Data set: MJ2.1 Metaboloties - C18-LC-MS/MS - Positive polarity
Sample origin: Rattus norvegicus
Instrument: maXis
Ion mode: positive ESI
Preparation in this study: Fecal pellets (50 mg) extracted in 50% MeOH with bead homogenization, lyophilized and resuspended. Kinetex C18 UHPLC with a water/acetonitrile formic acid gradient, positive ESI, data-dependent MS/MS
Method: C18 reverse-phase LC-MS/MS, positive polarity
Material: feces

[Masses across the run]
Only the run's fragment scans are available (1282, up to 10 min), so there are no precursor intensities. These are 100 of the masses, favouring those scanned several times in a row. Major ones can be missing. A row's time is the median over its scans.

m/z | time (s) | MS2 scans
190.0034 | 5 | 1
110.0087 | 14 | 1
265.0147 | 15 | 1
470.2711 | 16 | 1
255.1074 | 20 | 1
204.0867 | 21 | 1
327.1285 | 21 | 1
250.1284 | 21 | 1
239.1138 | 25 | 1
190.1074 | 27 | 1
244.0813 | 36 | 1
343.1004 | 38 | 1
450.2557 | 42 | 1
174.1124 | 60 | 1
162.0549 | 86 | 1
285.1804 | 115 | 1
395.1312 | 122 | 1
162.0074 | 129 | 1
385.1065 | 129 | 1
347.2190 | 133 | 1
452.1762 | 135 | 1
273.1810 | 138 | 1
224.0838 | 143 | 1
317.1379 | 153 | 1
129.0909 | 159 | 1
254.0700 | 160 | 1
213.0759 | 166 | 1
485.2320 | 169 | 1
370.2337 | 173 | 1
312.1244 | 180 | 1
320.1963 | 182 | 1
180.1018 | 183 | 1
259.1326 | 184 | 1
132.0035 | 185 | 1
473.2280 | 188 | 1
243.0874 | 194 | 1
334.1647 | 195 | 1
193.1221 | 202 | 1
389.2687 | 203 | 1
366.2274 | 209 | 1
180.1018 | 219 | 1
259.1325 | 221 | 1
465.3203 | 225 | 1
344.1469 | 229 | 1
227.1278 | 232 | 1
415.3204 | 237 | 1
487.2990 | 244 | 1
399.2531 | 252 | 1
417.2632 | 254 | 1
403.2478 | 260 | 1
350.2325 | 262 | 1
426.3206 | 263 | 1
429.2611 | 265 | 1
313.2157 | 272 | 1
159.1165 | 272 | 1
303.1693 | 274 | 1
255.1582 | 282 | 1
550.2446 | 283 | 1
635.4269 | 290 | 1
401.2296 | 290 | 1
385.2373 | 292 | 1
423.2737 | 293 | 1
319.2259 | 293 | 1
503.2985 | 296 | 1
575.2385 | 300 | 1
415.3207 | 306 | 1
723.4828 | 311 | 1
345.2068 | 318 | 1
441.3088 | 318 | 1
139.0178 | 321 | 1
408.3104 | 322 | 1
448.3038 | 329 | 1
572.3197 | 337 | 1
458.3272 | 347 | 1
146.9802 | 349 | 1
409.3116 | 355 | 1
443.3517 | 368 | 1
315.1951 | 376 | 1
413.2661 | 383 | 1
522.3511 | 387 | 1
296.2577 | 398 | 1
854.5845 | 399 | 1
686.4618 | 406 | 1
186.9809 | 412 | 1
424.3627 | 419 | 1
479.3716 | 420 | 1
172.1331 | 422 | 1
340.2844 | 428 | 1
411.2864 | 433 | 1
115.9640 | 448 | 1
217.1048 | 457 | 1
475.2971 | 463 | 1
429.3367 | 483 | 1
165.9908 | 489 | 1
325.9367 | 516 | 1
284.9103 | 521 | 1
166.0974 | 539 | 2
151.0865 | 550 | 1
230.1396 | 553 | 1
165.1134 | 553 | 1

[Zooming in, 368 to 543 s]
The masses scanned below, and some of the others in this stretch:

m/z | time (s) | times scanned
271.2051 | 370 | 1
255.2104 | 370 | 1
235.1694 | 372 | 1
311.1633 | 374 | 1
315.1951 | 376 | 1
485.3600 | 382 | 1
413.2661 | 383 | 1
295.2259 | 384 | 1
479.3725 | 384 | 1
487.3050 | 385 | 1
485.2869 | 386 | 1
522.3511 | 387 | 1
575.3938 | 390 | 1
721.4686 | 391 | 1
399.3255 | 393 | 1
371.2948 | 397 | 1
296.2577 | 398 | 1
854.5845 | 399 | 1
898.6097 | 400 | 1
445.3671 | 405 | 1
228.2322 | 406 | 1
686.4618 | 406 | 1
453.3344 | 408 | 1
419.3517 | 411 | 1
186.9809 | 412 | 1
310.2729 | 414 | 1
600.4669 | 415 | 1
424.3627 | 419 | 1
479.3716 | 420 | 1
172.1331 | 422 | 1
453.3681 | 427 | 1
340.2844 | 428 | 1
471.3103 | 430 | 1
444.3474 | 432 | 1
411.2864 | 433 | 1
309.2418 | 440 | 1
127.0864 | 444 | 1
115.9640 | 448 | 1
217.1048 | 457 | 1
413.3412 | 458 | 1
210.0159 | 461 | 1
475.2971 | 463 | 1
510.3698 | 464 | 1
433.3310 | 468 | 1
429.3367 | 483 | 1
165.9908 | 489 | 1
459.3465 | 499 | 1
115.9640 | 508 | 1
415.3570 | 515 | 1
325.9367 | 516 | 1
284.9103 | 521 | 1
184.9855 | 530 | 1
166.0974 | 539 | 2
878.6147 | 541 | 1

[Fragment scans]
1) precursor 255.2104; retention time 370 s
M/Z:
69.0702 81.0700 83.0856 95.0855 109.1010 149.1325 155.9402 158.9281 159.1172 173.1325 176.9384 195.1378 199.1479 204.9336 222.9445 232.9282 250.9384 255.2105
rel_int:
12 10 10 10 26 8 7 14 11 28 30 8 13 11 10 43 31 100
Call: Ion formula C19H27+; adduct and structure open. A better scan would help confirm this.

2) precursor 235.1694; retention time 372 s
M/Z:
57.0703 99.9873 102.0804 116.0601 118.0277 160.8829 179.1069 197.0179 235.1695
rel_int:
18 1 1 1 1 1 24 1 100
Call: Ion C15H23O2+, likely [M+H]+ of C15H22O2; structure open.
Peak assignments:
- 57.0703 C4H9+
- 179.1069 C11H15O2+
- 235.1695 C15H23O2+ precursor
Chance of each structure for C15H22O2 [M+H]+:
- 3,5-Ditert-butyl-4-hydroxybenzaldehyde, CC(C)(C)c1cc(C=O)cc(C(C)(C)C)c1O 0.49
- 3,5-Di-tert-butylsalicylaldehyde, CC(C)(C)c1cc(C=O)c(O)c(C(C)(C)C)c1 0.07
- 1-(4-butoxyphenyl)pentan-1-one, CCCCOc1ccc(C(=O)CCCC)cc1 0.05
- other 0.39

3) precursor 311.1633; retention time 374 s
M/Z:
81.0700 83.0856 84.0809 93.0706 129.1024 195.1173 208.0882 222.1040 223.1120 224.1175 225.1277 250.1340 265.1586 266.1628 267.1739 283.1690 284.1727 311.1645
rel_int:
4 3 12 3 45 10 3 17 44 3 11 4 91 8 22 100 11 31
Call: Precursor loses CO to 283.1690, CO2 to 267.1739, CH2O2 to 265.1586. Fragments with one fitting formula: 129.1024 C6H13N2O+, 84.0809 C5H10N+.

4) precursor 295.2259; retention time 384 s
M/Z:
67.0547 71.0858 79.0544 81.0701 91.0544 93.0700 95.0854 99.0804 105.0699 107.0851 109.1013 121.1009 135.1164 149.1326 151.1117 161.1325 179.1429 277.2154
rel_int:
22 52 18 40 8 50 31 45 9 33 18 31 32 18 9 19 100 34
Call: [M+H]+ of FA 18:3;O, C18H30O3; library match, given at the level the spectrum supports.
Peak assignments:
- 67.0547 C5H7+
- 71.0858 C5H11+
- 79.0544 C6H7+
- 81.0701 C6H9+
- 91.0544 C7H7+
- 93.0700 C7H9+
- 95.0854 C7H11+
- 99.0804 C6H11O+
- 105.0699 C8H9+
- 107.0851 C8H11+
- 109.1013 C8H13+
- 121.1009 C9H13+
- 135.1164 C10H15+
- 149.1326 C11H17+
- 151.1117 C10H15O+
- 161.1325 C12H17+
- 179.1429 C12H19O+
- 277.2154 C18H29O2+

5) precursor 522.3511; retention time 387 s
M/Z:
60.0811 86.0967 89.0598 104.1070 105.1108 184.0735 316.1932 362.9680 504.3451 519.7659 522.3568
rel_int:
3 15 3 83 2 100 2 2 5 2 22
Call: Fragments with one fitting formula: 104.1070 C5H14NO+, 86.0967 C5H12N+. Possible markers: 104.1070 (choline).

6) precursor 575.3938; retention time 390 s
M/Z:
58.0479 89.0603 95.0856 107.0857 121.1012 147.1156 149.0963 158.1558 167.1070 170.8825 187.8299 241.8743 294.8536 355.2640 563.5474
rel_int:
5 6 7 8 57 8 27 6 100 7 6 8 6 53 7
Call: Best ion formula, uncertain: C34H55O7+.
Peak assignments:
- 95.0856 C7H11+
- 107.0857 C8H11+
- 121.1012 C9H13+
- 149.0963 C10H13O+
- 167.1070 C10H15O2+
- 355.2640 C24H35O2+

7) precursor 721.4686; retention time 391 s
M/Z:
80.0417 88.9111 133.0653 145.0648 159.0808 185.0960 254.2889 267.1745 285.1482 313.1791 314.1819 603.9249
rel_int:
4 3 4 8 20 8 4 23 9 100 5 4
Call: Best ion formula, uncertain: C44H65O8+.
Peak assignments:
- 133.0653 C9H9O+
- 145.0648 C10H9O+
- 159.0808 C11H11O+
- 185.0960 C13H13O+
- 267.1745 C19H23O+
- 285.1482 C18H21O3+
- 313.1791 C20H25O3+

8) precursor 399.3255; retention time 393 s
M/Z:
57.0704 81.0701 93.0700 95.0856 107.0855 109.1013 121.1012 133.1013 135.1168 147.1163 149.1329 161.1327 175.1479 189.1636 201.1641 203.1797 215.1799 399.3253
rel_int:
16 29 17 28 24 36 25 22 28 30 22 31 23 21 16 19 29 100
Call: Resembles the [M+H-2H2O]+ spectrum of ChenoDeoxyCholic acid (CC(CCC(=O)O)C1CCC2C3C(O)CC4CC(O)CCC4(C)C3CCC12C, m/z 357.2788); the precursor differs by +C3H6. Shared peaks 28, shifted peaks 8. Ion formula C27H43O2+. The link is tentative.
Peak assignments:
- 81.0701 C6H9+
- 93.0700 C7H9+
- 95.0856 C7H11+
- 107.0855 C8H11+
- 109.1013 C8H13+
- 121.1012 C9H13+
- 133.1013 C10H13+
- 135.1168 C10H15+
- 147.1163 C11H15+
- 149.1329 C11H17+
- 161.1327 C12H17+
- 175.1479 C13H19+
- 189.1636 C14H21+
- 201.1641 C15H21+
- 203.1797 C15H23+
- 215.1799 C16H23+
- 399.3253 C27H43O2+ precursor

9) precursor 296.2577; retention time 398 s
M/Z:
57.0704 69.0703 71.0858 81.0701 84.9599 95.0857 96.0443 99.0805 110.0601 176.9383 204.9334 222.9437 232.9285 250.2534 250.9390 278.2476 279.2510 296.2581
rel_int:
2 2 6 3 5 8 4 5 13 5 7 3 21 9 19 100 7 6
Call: Ion formula C18H34NO2+; adduct and structure open.
Peak assignments:
- 71.0858 C5H11+
- 95.0857 C7H11+
- 96.0443 C5H6NO+
- 99.0805 C6H11O+
- 110.0601 C6H8NO+
- 250.2534 C17H32N+
- 278.2476 C18H32NO+
- 296.2581 C18H34NO2+ precursor

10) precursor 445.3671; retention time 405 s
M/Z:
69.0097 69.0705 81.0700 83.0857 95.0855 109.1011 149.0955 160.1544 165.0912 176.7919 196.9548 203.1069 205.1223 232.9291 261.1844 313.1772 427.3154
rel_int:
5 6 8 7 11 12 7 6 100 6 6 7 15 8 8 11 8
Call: Ion C29H49O3+, likely [M+H]+ of C29H48O3; structure open. Class: Prenol lipids.
Peak assignments:
- 69.0705 C5H9+
- 81.0700 C6H9+
- 83.0857 C6H11+
- 95.0855 C7H11+
- 109.1011 C8H13+
- 149.0955 C10H13O+
- 165.0912 C10H13O2+
- 203.1069 C13H15O2+
- 205.1223 C13H17O2+
- 261.1844 C17H25O2+
Chance of each structure for C29H48O3 [M+H]+:
- Cc1c(C)c2c(c(C)c1O)CC(=O)C(C)(CCCC(C)CCCC(C)CCCC(C)C)O2 0.13
- Cc1c(C)c2c(c(C)c1O)CCC(C)(CCCC(C)CCCC(C)CCCC1(C)CO1)O2 (in silico) 0.03
- other 0.84

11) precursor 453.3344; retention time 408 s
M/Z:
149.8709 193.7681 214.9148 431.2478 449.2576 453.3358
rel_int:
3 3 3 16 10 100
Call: Best ion formula, uncertain: C28H46NaO3+. This ion alone may not settle the call.

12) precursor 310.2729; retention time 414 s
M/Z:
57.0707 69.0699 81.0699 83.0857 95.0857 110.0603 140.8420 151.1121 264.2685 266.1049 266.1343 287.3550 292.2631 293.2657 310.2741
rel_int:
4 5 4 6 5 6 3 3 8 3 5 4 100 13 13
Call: Ion formula C19H36NO2+; adduct and structure open.
Peak assignments:
- 69.0699 C5H9+
- 81.0699 C6H9+
- 83.0857 C6H11+
- 95.0857 C7H11+
- 110.0603 C6H8NO+
- 264.2685 C18H34N+
- 292.2631 C19H34NO+
- 310.2741 C19H36NO2+ precursor

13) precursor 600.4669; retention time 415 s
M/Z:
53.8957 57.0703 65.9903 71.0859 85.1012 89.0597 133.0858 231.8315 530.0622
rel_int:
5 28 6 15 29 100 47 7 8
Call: Tentative: Polidocanol (C30H62O10, [M+NH4]+), CCCCCCCCCCCCOCCOCCOCCOCCOCCOCCOCCOCCOCCO, or a close isomer. The spectrum does not place double bonds or branches.
Peak assignments:
- 57.0703 C4H9+
- 71.0859 C5H11+
- 85.1012 C6H13+
- 89.0597 C4H9O2+
- 133.0858 C6H13O3+

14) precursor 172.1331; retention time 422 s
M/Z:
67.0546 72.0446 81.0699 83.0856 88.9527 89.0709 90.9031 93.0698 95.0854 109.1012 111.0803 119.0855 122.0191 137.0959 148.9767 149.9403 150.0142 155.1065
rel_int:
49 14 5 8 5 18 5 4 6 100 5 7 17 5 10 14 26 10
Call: Ion C9H18NO2+, likely [M+NH4]+ of C9H14O2; structure open.
Peak assignments:
- 67.0546 C5H7+
- 81.0699 C6H9+
- 83.0856 C6H11+
- 93.0698 C7H9+
- 95.0854 C7H11+
- 109.1012 C8H13+
- 111.0803 C7H11O+
- 119.0855 C9H11+
- 137.0959 C9H13O+
- 155.1065 C9H15O2+

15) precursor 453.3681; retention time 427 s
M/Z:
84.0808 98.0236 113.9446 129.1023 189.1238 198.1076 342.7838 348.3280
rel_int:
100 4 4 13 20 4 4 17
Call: Ion C26H49N2O4+, likely [M+H]+ of C26H48N2O4; structure open. Class: Carboxylic acids and derivatives.
Peak assignments:
- 84.0808 C5H10N+
- 98.0236 C4H4NO2+
- 129.1023 C6H13N2O+
- 189.1238 C8H17N2O3+

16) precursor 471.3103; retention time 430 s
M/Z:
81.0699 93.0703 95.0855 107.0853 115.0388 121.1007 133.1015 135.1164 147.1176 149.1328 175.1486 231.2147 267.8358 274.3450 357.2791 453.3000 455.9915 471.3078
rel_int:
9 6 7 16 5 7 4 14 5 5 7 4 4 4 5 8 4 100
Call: Best ion formula, uncertain: C29H43O5+.
Peak assignments:
- 81.0699 C6H9+
- 93.0703 C7H9+
- 95.0855 C7H11+
- 107.0853 C8H11+
- 115.0388 C5H7O3+
- 121.1007 C9H13+
- 133.1015 C10H13+
- 135.1164 C10H15+
- 147.1176 C11H15+
- 149.1328 C11H17+
- 175.1486 C13H19+
- 357.2791 C24H37O2+
- 453.3000 C29H41O4+
- 471.3078 C29H43O5+ precursor

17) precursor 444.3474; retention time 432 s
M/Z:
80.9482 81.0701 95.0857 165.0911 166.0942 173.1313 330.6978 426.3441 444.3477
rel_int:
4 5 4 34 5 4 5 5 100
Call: Ion formula C28H46NO3+; adduct and structure open. A better scan would help confirm this.
Peak assignments:
- 81.0701 C6H9+
- 95.0857 C7H11+
- 165.0911 C10H13O2+
- 444.3477 C28H46NO3+ precursor

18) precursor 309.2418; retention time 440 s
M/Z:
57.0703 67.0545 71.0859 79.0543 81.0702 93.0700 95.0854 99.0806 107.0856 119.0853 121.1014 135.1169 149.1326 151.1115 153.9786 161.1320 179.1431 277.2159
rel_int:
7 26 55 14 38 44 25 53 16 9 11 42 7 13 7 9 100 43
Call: Ion formula C19H33O3+; adduct and structure open. Class: Fatty Acyls.
Peak assignments:
- 57.0703 C4H9+
- 67.0545 C5H7+
- 71.0859 C5H11+
- 79.0543 C6H7+
- 81.0702 C6H9+
- 93.0700 C7H9+
- 95.0854 C7H11+
- 99.0806 C6H11O+
- 107.0856 C8H11+
- 119.0853 C9H11+
- 121.1014 C9H13+
- 135.1169 C10H15+
- 149.1326 C11H17+
- 151.1115 C10H15O+
- 161.1320 C12H17+
- 179.1431 C12H19O+
- 277.2159 C18H29O2+

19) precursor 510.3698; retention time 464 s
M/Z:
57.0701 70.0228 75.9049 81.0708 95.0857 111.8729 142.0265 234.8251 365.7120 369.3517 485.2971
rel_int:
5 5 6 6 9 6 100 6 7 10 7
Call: Ion formula C29H53NO4P+; adduct and structure open.
Peak assignments:
- 57.0701 C4H9+
- 81.0708 C6H9+
- 95.0857 C7H11+
- 142.0265 C2H9NO4P+
- 369.3517 C27H45+
Chance of each structure for C29H52NO4P [M+H]+:
- CC(C)CCCC(C)C1CCC2C3CC=C4CC(OP(=O)(O)OCCN)CCC4(C)C3CCC12C 0.11
- other 0.89

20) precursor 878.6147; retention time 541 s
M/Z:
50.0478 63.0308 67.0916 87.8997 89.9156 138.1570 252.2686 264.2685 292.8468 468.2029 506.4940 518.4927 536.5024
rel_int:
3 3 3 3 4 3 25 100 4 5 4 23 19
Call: Tentatively the lipid Hex2Cer 34:1;O3 (C46H87NO14, [M+H]+).
Peak assignments:
- 252.2686 C17H34N+
- 264.2685 C18H34N+
- 506.4940 C33H64NO2+
- 518.4927 C34H64NO2+
- 536.5024 C34H66NO3+

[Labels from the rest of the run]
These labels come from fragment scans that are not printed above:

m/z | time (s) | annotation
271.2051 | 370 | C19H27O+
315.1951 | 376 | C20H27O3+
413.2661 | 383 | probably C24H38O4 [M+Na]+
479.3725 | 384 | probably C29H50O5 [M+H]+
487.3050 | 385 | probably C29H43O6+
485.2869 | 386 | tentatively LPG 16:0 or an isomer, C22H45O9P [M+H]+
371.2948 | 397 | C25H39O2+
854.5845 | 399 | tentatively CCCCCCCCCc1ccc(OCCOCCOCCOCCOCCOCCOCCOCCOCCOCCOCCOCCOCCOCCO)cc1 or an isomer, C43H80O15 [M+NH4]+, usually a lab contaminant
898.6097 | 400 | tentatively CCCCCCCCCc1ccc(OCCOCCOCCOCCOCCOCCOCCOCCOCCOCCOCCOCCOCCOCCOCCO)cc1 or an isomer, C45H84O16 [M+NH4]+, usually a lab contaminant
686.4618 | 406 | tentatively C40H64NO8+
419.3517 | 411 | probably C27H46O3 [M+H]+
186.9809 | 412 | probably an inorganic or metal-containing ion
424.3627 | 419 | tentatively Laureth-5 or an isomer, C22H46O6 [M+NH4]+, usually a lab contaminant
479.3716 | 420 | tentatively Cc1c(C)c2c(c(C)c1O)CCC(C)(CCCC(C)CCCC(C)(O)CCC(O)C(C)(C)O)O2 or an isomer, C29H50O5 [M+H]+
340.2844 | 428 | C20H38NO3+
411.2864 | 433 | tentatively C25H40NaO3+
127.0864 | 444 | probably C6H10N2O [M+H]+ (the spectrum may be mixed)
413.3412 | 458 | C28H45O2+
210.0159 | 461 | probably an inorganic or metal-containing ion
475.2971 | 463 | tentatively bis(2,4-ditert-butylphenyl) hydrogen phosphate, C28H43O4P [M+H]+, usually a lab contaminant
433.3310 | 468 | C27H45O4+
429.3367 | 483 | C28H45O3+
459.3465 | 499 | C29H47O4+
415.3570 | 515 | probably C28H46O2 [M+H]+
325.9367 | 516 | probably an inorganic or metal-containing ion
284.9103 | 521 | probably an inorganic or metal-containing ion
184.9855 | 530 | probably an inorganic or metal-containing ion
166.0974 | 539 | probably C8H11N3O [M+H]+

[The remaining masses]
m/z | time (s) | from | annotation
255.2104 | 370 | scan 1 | probably C19H27+
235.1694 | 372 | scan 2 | probably C15H22O2 [M+H]+
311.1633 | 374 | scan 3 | not assigned
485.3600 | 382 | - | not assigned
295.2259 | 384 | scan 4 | putatively FA 18:3;O, C18H30O3 [M+H]+
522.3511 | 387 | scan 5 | not assigned
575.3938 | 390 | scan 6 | tentatively C34H55O7+
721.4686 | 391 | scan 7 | tentatively C44H65O8+
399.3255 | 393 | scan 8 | C27H43O2+
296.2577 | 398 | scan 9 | C18H34NO2+
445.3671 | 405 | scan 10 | probably C29H48O3 [M+H]+
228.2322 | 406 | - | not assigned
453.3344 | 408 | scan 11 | tentatively C28H46NaO3+
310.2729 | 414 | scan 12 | C19H36NO2+
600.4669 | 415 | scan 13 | tentatively Polidocanol or an isomer, C30H62O10 [M+NH4]+, usually a lab contaminant
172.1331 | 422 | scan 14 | probably C9H14O2 [M+NH4]+
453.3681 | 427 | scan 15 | probably C26H48N2O4 [M+H]+
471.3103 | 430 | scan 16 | tentatively C29H43O5+
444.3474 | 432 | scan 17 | probably C28H46NO3+
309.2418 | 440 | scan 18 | C19H33O3+
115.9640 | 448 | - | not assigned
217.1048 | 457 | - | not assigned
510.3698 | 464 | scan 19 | C29H53NO4P+
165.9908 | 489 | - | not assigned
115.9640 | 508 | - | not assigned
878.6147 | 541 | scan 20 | tentatively Hex2Cer 34:1;O3, C46H87NO14 [M+H]+